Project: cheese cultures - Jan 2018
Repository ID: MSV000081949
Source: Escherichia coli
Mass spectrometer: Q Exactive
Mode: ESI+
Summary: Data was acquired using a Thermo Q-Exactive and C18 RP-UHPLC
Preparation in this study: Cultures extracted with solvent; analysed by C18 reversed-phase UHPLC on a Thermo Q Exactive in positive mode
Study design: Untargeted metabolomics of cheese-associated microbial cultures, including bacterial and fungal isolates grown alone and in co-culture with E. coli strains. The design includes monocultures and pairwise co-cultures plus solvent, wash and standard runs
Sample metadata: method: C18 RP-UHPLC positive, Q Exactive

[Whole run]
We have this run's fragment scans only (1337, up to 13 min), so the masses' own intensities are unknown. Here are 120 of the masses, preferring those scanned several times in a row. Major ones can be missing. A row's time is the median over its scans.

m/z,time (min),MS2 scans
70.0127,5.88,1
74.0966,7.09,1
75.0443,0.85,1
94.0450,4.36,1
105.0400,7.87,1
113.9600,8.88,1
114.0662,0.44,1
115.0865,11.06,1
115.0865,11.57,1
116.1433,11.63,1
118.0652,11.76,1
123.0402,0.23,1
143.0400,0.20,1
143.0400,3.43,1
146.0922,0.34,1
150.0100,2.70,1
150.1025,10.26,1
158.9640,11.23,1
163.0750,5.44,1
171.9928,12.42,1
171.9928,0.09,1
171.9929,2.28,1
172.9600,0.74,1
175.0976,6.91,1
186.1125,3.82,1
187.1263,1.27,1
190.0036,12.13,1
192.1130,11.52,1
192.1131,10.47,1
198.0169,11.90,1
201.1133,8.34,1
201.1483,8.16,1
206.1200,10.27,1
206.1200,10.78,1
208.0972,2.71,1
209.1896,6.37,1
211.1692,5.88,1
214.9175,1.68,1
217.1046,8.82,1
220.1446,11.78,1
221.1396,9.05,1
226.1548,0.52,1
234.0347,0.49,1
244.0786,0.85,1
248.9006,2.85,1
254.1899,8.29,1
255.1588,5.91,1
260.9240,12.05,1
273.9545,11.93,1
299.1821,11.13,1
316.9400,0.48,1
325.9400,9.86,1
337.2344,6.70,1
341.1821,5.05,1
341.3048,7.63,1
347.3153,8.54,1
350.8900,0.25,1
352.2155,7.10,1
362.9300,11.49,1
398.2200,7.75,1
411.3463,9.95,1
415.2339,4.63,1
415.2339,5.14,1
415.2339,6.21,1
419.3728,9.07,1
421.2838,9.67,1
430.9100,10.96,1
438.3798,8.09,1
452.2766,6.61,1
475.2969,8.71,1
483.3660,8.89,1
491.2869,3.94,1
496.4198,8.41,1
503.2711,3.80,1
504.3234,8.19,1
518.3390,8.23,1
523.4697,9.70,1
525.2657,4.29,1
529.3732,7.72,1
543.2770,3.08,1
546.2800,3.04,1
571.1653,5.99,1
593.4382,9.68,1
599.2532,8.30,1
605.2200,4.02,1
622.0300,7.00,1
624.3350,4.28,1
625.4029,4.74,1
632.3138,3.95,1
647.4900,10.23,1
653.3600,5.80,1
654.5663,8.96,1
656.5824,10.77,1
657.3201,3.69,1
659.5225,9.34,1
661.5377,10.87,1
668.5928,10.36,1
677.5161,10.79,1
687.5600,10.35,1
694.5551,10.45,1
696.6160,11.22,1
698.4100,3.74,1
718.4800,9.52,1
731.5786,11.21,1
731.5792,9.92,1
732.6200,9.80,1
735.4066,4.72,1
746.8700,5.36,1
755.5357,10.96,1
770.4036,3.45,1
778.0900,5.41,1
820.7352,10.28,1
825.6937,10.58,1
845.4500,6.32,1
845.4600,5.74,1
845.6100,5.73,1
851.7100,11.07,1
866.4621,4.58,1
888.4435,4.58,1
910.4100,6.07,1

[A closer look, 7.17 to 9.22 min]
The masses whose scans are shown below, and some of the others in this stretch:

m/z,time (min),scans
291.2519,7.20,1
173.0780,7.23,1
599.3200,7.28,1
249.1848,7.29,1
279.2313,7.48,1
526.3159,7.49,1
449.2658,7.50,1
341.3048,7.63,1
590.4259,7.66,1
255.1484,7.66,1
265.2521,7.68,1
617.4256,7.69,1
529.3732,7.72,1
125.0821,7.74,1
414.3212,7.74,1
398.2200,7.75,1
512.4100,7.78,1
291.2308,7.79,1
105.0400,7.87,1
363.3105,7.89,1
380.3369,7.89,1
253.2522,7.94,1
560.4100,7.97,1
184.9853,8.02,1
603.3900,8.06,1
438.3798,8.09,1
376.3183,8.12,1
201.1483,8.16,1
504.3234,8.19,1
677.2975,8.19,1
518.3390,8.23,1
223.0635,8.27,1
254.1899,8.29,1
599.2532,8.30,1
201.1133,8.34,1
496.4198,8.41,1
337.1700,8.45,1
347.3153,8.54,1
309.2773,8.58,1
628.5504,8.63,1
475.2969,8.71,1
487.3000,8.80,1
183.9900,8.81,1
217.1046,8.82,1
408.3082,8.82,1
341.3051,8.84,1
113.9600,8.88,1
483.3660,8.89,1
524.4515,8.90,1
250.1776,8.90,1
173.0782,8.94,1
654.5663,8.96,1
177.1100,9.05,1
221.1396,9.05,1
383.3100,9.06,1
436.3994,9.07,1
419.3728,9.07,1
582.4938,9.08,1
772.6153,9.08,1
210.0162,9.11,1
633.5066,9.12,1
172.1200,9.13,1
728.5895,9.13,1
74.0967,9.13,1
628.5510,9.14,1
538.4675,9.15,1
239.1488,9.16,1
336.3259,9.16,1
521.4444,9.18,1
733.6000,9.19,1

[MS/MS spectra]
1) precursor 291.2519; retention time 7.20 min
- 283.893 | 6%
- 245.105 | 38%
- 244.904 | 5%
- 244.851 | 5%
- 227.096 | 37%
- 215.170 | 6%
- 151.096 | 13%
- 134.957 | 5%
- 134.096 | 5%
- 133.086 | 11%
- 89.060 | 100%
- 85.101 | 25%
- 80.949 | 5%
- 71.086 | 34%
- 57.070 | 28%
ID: Likely 2-[2-(2-decoxyethoxy)ethoxy]ethanol, CCCCCCCCCCOCCOCCOCCO or a close isomer (C16H34O4, [M+H]+). Class: Organooxygen compounds.
Peak assignments: m/z 57.070 C4H9+ | m/z 71.086 C5H11+ | m/z 85.101 C6H13+ | m/z 151.096 C6H15O4+

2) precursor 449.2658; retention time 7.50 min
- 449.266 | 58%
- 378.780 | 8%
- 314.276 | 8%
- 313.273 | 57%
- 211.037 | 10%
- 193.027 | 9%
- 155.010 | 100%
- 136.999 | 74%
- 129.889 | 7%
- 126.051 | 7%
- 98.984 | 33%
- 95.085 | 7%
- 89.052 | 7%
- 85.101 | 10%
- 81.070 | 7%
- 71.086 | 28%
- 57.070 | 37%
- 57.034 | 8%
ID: Formula candidates: C22H42O7P+ 0.53. Top candidate: [M+H]+ of C22H41O7P. If C22H42O7P+: peaks explained: 313.273 C19H37O3+, 211.037 C6H12O6P+, 193.027 C6H10O5P+, 155.010 C3H8O5P+, 136.999 C3H6O4P+, 98.984 H4O4P+, 95.085 C7H11+, 85.101 C6H13+, 81.070 C6H9+, 71.086 C5H11+, 57.070 C4H9+, 57.034 C3H5O+.

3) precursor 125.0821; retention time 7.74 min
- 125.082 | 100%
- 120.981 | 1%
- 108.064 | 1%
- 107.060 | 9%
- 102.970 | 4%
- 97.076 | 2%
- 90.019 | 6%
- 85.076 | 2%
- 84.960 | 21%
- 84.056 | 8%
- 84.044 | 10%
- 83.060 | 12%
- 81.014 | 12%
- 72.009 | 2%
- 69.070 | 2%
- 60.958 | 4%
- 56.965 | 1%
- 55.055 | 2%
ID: Best ion formula, uncertain: C5H9N4+. This scan alone may not settle the call.

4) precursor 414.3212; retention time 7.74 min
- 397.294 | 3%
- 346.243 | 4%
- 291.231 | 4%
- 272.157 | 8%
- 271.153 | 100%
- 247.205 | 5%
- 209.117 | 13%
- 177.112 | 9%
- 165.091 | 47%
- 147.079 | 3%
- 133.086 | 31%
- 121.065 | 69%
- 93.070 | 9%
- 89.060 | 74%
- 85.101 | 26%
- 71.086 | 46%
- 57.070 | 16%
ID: [M+NH4]+ of C23H40O5; a weak lead is nonoxynol 4, CCCCCCCCCc1ccc(OCCOCCOCCOCCO)cc1 or something close to it.
Peak assignments: m/z 57.070 C4H9+ | m/z 71.086 C5H11+ | m/z 85.101 C6H13+ | m/z 93.070 C7H9+ | m/z 121.065 C8H9O+ | m/z 165.091 C10H13O2+ | m/z 209.117 C12H17O3+ | m/z 271.153 C14H23O5+

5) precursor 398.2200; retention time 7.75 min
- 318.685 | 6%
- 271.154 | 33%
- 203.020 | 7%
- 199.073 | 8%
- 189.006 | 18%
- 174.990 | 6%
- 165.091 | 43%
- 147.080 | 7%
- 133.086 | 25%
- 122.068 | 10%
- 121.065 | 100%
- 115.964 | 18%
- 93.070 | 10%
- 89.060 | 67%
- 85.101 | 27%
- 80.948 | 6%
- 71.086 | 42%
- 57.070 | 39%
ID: Low-mass fragments fit 133.086 C6H13O3+, 121.065 C8H9O+, 93.070 C7H9+, 89.060 C4H9O2+, 85.101 C6H13+, 71.086 C5H11+, 57.070 C4H9+. Often a marker: 133.086 (polyethylene glycol unit), 89.060 (polyethylene glycol unit); isomers are possible.

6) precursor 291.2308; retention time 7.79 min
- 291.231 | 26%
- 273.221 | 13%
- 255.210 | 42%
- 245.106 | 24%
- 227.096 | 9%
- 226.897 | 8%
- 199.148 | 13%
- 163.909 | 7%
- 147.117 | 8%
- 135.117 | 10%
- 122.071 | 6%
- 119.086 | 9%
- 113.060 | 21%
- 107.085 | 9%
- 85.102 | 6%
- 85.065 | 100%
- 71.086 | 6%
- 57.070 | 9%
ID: C19H31O2+; most likely C19H30O2 as [M+H]+. No structure assigned.
Structure candidates for C19H30O2 [M+H]+, most likely first: Androsterone, CC12CCC3C(CCC4CC(O)CCC43C)C1CCC2=O: 0.19 | something else: 0.81
Peak assignments: m/z 57.070 C4H9+ | m/z 71.086 C5H11+ | m/z 85.065 C5H9O+ | m/z 85.102 C6H13+ | m/z 107.085 C8H11+ | m/z 113.060 C6H9O2+ | m/z 119.086 C9H11+ | m/z 135.117 C10H15+ | m/z 147.117 C11H15+ | m/z 255.210 C19H27+ | m/z 273.221 C19H29O+ | m/z 291.231 C19H31O2+ precursor

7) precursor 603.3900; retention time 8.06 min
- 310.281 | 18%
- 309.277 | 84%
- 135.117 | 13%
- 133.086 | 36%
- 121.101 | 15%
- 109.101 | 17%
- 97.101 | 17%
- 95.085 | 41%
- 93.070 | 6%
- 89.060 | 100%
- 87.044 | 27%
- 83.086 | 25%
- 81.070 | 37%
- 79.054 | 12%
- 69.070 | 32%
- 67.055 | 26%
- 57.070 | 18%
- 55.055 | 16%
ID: Best ion formula, uncertain: C35H55O8+.
Peak assignments: m/z 55.055 C4H7+ | m/z 57.070 C4H9+ | m/z 67.055 C5H7+ | m/z 69.070 C5H9+ | m/z 79.054 C6H7+ | m/z 81.070 C6H9+ | m/z 83.086 C6H11+ | m/z 87.044 C4H7O2+ | m/z 93.070 C7H9+ | m/z 95.085 C7H11+ | m/z 97.101 C7H13+ | m/z 109.101 C8H13+ | m/z 121.101 C9H13+ | m/z 135.117 C10H15+ | m/z 309.277 C20H37O2+

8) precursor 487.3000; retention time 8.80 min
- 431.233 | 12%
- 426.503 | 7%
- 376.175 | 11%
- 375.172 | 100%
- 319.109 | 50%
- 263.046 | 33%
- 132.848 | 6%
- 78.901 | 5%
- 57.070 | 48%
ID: Tentatively CC(C)(C)c1cc2c(c(C(C)(C)C)c1)OP(=O)(O)Oc1c(cc(C(C)(C)C)cc1C(C)(C)C)C2 (C29H43O4P, [M+H]+). Class: Organic phosphoric acids and derivatives.
Structure candidates for C29H43O4P [M+H]+, most likely first: CC(C)(C)c1cc2c(c(C(C)(C)C)c1)OP(=O)(O)Oc1c(cc(C(C)(C)C)cc1C(C)(C)C)C2: 0.52 | CC(C)(C)c1ccc2c(C(C)(C)C)c1Cc1c(C(C)(C)C)ccc(c1C(C)(C)C)OP(=O)(O)O2: 0.04 | COP1(=O)Oc2c(cc(C(C)(C)C)cc2C(C)(C)C)-c2cc(C(C)(C)C)cc(C(C)(C)C)c2O1: 0.04 | CC(C)(C)c1cc2c(c(C(C)(C)C)c1)Cc1c(cc(C(C)(C)C)cc1C(C)(C)C)OP(=O)(O)O2: 0.04 | something else: 0.36
Peak assignments: m/z 57.070 C4H9+ | m/z 263.046 C13H12O4P+ | m/z 319.109 C17H20O4P+ | m/z 375.172 C21H28O4P+ | m/z 431.233 C25H36O4P+

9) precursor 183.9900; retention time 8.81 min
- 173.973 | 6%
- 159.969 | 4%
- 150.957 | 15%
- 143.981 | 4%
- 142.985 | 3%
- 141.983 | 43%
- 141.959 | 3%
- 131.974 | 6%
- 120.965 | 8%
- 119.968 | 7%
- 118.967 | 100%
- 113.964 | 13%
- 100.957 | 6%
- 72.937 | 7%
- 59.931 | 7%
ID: Likely inorganic or metal-containing ion.

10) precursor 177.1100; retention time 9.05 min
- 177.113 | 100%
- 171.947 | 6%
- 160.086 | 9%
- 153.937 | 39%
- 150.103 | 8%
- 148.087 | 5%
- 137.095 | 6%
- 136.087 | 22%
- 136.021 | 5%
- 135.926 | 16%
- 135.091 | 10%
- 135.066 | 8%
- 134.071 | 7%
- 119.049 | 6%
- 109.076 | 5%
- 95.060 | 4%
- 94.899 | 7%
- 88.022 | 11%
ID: Low-mass fragments fit 109.076 C6H9N2+, 95.060 C5H7N2+.

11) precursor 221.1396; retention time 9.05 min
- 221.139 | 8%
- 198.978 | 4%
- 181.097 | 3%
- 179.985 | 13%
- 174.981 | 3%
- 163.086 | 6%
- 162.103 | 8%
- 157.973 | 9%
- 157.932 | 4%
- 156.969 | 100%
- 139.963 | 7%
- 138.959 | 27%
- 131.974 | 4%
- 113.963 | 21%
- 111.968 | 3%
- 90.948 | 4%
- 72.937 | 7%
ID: Likely inorganic or metal-containing ion.

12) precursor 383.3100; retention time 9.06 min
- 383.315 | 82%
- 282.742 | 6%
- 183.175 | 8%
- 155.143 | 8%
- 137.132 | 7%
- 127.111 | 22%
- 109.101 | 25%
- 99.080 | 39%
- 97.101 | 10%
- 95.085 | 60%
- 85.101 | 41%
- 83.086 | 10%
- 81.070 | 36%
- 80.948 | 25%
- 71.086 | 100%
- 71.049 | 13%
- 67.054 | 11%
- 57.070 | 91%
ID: Low-mass fragments fit 137.132 C10H17+, 109.101 C8H13+, 99.080 C6H11O+, 97.101 C7H13+, 95.085 C7H11+, 85.101 C6H13+, 83.086 C6H11+, 81.070 C6H9+, 71.086 C5H11+, 71.049 C4H7O+, 67.054 C5H7+, 57.070 C4H9+.

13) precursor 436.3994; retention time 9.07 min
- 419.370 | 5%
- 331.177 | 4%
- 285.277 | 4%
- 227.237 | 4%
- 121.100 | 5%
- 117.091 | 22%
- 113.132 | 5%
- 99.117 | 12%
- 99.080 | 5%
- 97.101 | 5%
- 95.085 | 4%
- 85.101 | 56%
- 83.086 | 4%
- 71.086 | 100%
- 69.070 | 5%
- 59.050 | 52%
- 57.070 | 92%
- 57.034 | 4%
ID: [M+NH4]+ of C24H50O5; a weak lead is CCCCCCCCCCCCOCC(C)OCC(C)OCC(C)OCC(C)O or something close to it. Class: Organooxygen compounds.
Peak assignments: m/z 57.034 C3H5O+ | m/z 57.070 C4H9+ | m/z 59.050 C3H7O+ | m/z 69.070 C5H9+ | m/z 71.086 C5H11+ | m/z 83.086 C6H11+ | m/z 85.101 C6H13+ | m/z 97.101 C7H13+ | m/z 99.080 C6H11O+ | m/z 99.117 C7H15+ | m/z 113.132 C8H17+ | m/z 117.091 C6H13O2+ | m/z 121.100 C9H13+ | m/z 227.237 C15H31O+

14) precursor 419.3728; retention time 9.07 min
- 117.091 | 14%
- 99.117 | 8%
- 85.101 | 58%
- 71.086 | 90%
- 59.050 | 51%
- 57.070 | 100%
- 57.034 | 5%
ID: Elutes with scan 13, and the two masses fit one molecule, C24H50O5, as [M+NH4]+ there and [M+H]+ here. [M+H]+ of C24H50O5; a weak lead is CCCCCCCCCCCCOCC(C)OCC(C)OCC(C)OCC(C)O or something close to it. Class: Organooxygen compounds.
Peak assignments: m/z 57.034 C3H5O+ | m/z 57.070 C4H9+ | m/z 59.050 C3H7O+ | m/z 71.086 C5H11+ | m/z 85.101 C6H13+ | m/z 99.117 C7H15+ | m/z 117.091 C6H13O2+

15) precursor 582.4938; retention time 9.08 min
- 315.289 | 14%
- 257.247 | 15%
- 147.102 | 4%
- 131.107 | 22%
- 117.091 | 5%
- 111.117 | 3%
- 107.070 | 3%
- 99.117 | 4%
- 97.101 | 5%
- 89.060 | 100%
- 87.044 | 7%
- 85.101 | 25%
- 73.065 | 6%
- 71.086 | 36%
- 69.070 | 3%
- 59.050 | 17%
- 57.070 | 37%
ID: C31H68NO8+; most likely C31H64O8 as [M+NH4]+. No structure assigned. Class: Organooxygen compounds.
Structure candidates for C31H64O8 [M+NH4]+, most likely first: CCCCCCCCCCCCOCC(C)OCC(C)OCC(C)OCC(C)OCC(C)OCCOCCO: 0.09 | CCCCCCCCCCCCCOCC(C)OCC(C)OCC(C)OCC(C)OCCOCCOCCO: 0.04 | something else: 0.87
Peak assignments: m/z 57.070 C4H9+ | m/z 59.050 C3H7O+ | m/z 71.086 C5H11+ | m/z 73.065 C4H9O+ | m/z 85.101 C6H13+ | m/z 87.044 C4H7O2+ | m/z 97.101 C7H13+ | m/z 99.117 C7H15+ | m/z 117.091 C6H13O2+ | m/z 131.107 C7H15O2+ | m/z 147.102 C7H15O3+ | m/z 257.247 C16H33O2+ | m/z 315.289 C19H39O3+

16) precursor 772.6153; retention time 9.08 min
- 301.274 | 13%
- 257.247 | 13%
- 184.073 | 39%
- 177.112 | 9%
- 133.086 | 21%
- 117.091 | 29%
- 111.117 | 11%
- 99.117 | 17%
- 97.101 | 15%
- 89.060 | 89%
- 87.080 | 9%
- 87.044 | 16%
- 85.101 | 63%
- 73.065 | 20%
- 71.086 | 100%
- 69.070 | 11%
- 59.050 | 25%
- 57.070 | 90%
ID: Low-mass fragments fit 133.086 C6H13O3+, 117.091 C6H13O2+, 111.117 C8H15+, 99.117 C7H15+, 97.101 C7H13+, 89.060 C4H9O2+, 87.080 C5H11O+, 87.044 C4H7O2+, 85.101 C6H13+, 73.065 C4H9O+, 71.086 C5H11+, 69.070 C5H9+, 59.050 C3H7O+, 57.070 C4H9+. Often a marker: 133.086 (polyethylene glycol unit), 89.060 (polyethylene glycol unit); isomers are possible.

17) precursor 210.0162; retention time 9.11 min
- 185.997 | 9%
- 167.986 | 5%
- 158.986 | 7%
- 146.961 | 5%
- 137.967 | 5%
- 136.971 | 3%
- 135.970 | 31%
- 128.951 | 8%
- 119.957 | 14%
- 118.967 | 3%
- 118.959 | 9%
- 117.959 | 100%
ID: Likely inorganic or metal-containing ion.

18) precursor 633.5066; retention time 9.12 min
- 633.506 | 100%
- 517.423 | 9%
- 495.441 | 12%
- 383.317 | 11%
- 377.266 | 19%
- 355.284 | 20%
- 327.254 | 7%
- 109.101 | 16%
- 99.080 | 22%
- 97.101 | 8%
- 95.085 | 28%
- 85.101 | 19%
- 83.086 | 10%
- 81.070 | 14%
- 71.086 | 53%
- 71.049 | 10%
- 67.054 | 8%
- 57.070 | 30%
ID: C37H70NaO6+; most likely C37H70O6 as [M+Na]+. No structure assigned. Class: Glycerolipids.
Peak assignments: m/z 57.070 C4H9+ | m/z 67.054 C5H7+ | m/z 71.049 C4H7O+ | m/z 71.086 C5H11+ | m/z 81.070 C6H9+ | m/z 83.086 C6H11+ | m/z 85.101 C6H13+ | m/z 95.085 C7H11+ | m/z 97.101 C7H13+ | m/z 99.080 C6H11O+ | m/z 109.101 C8H13+ | m/z 327.254 C19H35O4+ | m/z 355.284 C21H39O4+ | m/z 377.266 C21H38NaO4+ | m/z 383.317 C23H43O4+ | m/z 495.441 C31H59O4+ | m/z 517.423 C31H58NaO4+ | m/z 633.506 C37H70NaO6+ precursor

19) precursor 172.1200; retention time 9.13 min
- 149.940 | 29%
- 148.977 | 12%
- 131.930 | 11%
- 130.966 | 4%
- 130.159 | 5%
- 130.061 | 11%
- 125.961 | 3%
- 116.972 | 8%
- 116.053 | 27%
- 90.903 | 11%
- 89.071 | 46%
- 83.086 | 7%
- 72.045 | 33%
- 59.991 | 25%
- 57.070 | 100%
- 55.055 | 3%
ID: Low-mass fragments fit 89.071 C3H9N2O+.

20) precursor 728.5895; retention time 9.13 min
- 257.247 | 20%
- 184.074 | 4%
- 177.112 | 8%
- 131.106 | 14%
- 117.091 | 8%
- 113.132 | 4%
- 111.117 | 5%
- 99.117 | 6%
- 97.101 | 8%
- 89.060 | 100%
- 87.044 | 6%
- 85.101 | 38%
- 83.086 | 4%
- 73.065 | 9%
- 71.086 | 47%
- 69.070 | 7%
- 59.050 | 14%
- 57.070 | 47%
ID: [M+NH4]+ of C38H78O11; a weak lead is CCCCCCCCCCCCCCCCCCOCCOCCOCCOCCOCCOCCOCCOCCOCCOCCO or something close to it. Class: Organooxygen compounds.
Peak assignments: m/z 57.070 C4H9+ | m/z 59.050 C3H7O+ | m/z 69.070 C5H9+ | m/z 71.086 C5H11+ | m/z 73.065 C4H9O+ | m/z 83.086 C6H11+ | m/z 85.101 C6H13+ | m/z 87.044 C4H7O2+ | m/z 97.101 C7H13+ | m/z 99.117 C7H15+ | m/z 111.117 C8H15+ | m/z 117.091 C6H13O2+ | m/z 131.106 C7H15O2+ | m/z 257.247 C16H33O2+

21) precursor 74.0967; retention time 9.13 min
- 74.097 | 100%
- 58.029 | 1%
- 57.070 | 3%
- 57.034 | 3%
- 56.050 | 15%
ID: Composition C4H12N+; not identified further.

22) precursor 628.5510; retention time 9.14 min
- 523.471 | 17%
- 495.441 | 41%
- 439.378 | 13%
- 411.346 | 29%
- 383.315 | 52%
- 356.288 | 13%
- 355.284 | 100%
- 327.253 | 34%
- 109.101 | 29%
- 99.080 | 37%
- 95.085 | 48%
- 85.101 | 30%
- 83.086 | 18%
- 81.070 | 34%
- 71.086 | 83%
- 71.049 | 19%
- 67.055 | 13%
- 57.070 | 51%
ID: Elutes with scan 18, and together they fit one molecule, C37H70O6, as [M+Na]+ there and [M+NH4]+ here. [M+NH4]+ of TG 34:0, C37H70O6 (rule-based lipid annotation).
Peak assignments: m/z 57.070 C4H9+ | m/z 67.055 C5H7+ | m/z 71.049 C4H7O+ | m/z 71.086 C5H11+ | m/z 81.070 C6H9+ | m/z 83.086 C6H11+ | m/z 85.101 C6H13+ | m/z 95.085 C7H11+ | m/z 99.080 C6H11O+ | m/z 109.101 C8H13+ | m/z 327.253 C19H35O4+ | m/z 355.284 C21H39O4+ | m/z 383.315 C23H43O4+ | m/z 411.346 C25H47O4+ | m/z 439.378 C27H51O4+ | m/z 495.441 C31H59O4+ | m/z 523.471 C33H63O4+

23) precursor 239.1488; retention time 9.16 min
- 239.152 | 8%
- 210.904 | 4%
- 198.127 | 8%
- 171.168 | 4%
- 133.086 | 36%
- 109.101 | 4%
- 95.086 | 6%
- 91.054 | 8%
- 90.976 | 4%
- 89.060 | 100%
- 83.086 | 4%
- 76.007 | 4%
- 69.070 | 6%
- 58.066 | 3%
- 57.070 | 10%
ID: Tentatively pentaethylene glycol, OCCOCCOCCOCCOCCO (C10H22O6, [M+H]+). Class: Organooxygen compounds.
Structure candidates for C10H22O6 [M+H]+, most likely first: pentaethylene glycol, OCCOCCOCCOCCOCCO: 0.65 | something else: 0.35
Peak assignments: m/z 57.070 C4H9+ | m/z 69.070 C5H9+ | m/z 83.086 C6H11+ | m/z 89.060 C4H9O2+ | m/z 91.054 C7H7+ | m/z 95.086 C7H11+ | m/z 109.101 C8H13+ | m/z 133.086 C6H13O3+

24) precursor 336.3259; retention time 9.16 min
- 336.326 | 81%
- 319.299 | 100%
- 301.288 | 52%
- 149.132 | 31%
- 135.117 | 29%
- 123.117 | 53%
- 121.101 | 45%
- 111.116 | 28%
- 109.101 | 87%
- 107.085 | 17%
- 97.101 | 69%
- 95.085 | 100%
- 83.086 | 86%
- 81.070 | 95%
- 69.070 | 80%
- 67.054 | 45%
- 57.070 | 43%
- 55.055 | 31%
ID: A weak lead: FA 22:2 amide, C22H41NO, [M+H]+.
Peak assignments: m/z 55.055 C4H7+ | m/z 57.070 C4H9+ | m/z 67.054 C5H7+ | m/z 69.070 C5H9+ | m/z 81.070 C6H9+ | m/z 83.086 C6H11+ | m/z 95.085 C7H11+ | m/z 97.101 C7H13+ | m/z 107.085 C8H11+ | m/z 109.101 C8H13+ | m/z 111.116 C8H15+ | m/z 121.101 C9H13+ | m/z 123.117 C9H15+ | m/z 135.117 C10H15+ | m/z 149.132 C11H17+ | m/z 301.288 C22H37+ | m/z 319.299 C22H39O+ | m/z 336.326 C22H42NO+ precursor

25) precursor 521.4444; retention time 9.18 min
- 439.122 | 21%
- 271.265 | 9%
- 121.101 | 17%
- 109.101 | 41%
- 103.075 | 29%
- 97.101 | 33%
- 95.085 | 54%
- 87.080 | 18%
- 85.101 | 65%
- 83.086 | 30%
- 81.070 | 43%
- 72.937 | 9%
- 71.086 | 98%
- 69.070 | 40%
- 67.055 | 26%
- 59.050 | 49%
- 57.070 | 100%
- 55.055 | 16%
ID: Low-mass fragments fit 121.101 C9H13+, 109.101 C8H13+, 103.075 C5H11O2+, 97.101 C7H13+, 95.085 C7H11+, 87.080 C5H11O+, 85.101 C6H13+, 83.086 C6H11+, 81.070 C6H9+, 71.086 C5H11+, 69.070 C5H9+, 67.055 C5H7+, 59.050 C3H7O+, 57.070 C4H9+, 55.055 C4H7+.

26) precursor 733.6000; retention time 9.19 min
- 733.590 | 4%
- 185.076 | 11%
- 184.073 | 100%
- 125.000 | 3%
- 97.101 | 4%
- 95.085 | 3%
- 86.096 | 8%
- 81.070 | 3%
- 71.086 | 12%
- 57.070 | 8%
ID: Low-mass fragments fit 86.096 C5H12N+, 71.086 C5H11+, 57.070 C4H9+.

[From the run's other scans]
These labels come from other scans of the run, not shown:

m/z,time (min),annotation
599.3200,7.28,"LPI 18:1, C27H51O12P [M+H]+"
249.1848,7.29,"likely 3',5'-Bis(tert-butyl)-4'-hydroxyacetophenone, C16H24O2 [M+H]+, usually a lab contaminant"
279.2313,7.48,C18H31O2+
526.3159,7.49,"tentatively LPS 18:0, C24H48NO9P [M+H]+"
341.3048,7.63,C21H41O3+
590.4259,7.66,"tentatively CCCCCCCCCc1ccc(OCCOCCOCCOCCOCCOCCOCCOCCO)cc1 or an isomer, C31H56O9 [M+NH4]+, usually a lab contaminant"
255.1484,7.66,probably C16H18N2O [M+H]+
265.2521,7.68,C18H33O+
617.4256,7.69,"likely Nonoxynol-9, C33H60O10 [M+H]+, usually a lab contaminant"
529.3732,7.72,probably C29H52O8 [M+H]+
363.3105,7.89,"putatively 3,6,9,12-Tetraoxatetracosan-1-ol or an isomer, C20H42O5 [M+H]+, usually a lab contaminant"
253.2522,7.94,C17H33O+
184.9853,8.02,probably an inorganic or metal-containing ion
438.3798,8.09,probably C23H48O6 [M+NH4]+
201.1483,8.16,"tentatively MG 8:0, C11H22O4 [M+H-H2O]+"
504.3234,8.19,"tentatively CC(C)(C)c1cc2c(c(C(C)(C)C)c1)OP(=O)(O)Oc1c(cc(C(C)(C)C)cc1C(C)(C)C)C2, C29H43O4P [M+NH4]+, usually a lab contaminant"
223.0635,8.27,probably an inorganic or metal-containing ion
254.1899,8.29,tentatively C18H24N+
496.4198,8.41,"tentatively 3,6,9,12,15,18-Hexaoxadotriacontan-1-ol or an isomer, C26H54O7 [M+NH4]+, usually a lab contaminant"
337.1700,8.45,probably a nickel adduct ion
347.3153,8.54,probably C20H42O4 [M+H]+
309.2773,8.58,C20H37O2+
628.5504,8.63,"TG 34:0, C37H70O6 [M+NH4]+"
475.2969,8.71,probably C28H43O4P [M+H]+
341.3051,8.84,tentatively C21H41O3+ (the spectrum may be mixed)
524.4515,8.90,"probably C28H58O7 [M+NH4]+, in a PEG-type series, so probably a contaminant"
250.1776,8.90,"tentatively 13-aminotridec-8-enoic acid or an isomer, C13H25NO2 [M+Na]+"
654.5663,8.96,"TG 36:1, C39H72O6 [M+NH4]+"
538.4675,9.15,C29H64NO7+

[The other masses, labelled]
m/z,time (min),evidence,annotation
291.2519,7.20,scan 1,"likely 2-[2-(2-decoxyethoxy)ethoxy]ethanol or an isomer, C16H34O4 [M+H]+, usually a lab contaminant"
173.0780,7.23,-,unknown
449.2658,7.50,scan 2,unknown
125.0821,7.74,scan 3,tentatively C5H9N4+
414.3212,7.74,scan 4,"tentatively nonoxynol 4 or an isomer, C23H40O5 [M+NH4]+, usually a lab contaminant"
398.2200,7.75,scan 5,unknown
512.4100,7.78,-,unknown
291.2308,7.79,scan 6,probably C19H30O2 [M+H]+
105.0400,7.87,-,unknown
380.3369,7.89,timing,"probably [M+NH4]+ of the molecule that gives 363.3105 (putatively 3,6,9,12-Tetraoxatetracosan-1-ol or an isomer), usually a lab contaminant"
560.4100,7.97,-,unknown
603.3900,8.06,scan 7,tentatively C35H55O8+
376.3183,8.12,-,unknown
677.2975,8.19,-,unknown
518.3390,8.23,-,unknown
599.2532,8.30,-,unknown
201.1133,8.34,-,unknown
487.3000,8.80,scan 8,"tentatively CC(C)(C)c1cc2c(c(C(C)(C)C)c1)OP(=O)(O)Oc1c(cc(C(C)(C)C)cc1C(C)(C)C)C2, C29H43O4P [M+H]+, usually a lab contaminant"
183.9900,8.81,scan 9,probably an inorganic or metal-containing ion
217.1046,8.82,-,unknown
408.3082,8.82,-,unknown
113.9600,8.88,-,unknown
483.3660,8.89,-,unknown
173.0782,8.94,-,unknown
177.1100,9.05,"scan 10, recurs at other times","unknown (perhaps background, or a peak's tail)"
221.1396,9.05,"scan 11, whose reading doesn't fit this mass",unknown
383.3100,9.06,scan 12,unknown
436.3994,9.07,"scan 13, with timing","probably [M+NH4]+ of the molecule that gives 419.3728 (tentatively CCCCCCCCCCCCOCC(C)OCC(C)OCC(C)OCC(C)O or an isomer), usually a lab contaminant"
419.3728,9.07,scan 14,"tentatively CCCCCCCCCCCCOCC(C)OCC(C)OCC(C)OCC(C)O or an isomer, C24H50O5 [M+H]+, usually a lab contaminant"
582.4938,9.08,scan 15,probably C31H64O8 [M+NH4]+
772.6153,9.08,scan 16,unknown
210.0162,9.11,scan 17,probably an inorganic or metal-containing ion
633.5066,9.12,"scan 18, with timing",probably [M+Na]+ of the molecule that gives 628.5510 (TG 34:0)
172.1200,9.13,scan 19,unknown
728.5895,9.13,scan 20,"tentatively CCCCCCCCCCCCCCCCCCOCCOCCOCCOCCOCCOCCOCCOCCOCCOCCO or an isomer, C38H78O11 [M+NH4]+, usually a lab contaminant"
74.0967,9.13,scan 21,probably C4H12N+
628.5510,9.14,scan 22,"TG 34:0, C37H70O6 [M+NH4]+"
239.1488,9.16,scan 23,"tentatively pentaethylene glycol, C10H22O6 [M+H]+, usually a lab contaminant"
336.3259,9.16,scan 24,"tentatively FA 22:2 amide, C22H41NO [M+H]+, usually a lab contaminant"
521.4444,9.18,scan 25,unknown
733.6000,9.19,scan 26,unknown

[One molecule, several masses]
- At 7.89 min, 2 masses probably come from one molecule, putatively 3,6,9,12-Tetraoxatetracosan-1-ol or an isomer (C20H42O5), usually a lab contaminant: 363.3105 [M+H]+ and 380.3369 [M+NH4]+.
- At 9.07 min, 2 masses probably come from one molecule, tentatively CCCCCCCCCCCCOCC(C)OCC(C)OCC(C)OCC(C)O or an isomer (C24H50O5), usually a lab contaminant: 419.3728 [M+H]+ and 436.3994 [M+NH4]+.
- At 9.14 min, 2 masses probably come from one molecule, TG 34:0 (C37H70O6): 628.5510 [M+NH4]+ and 633.5066 [M+Na]+.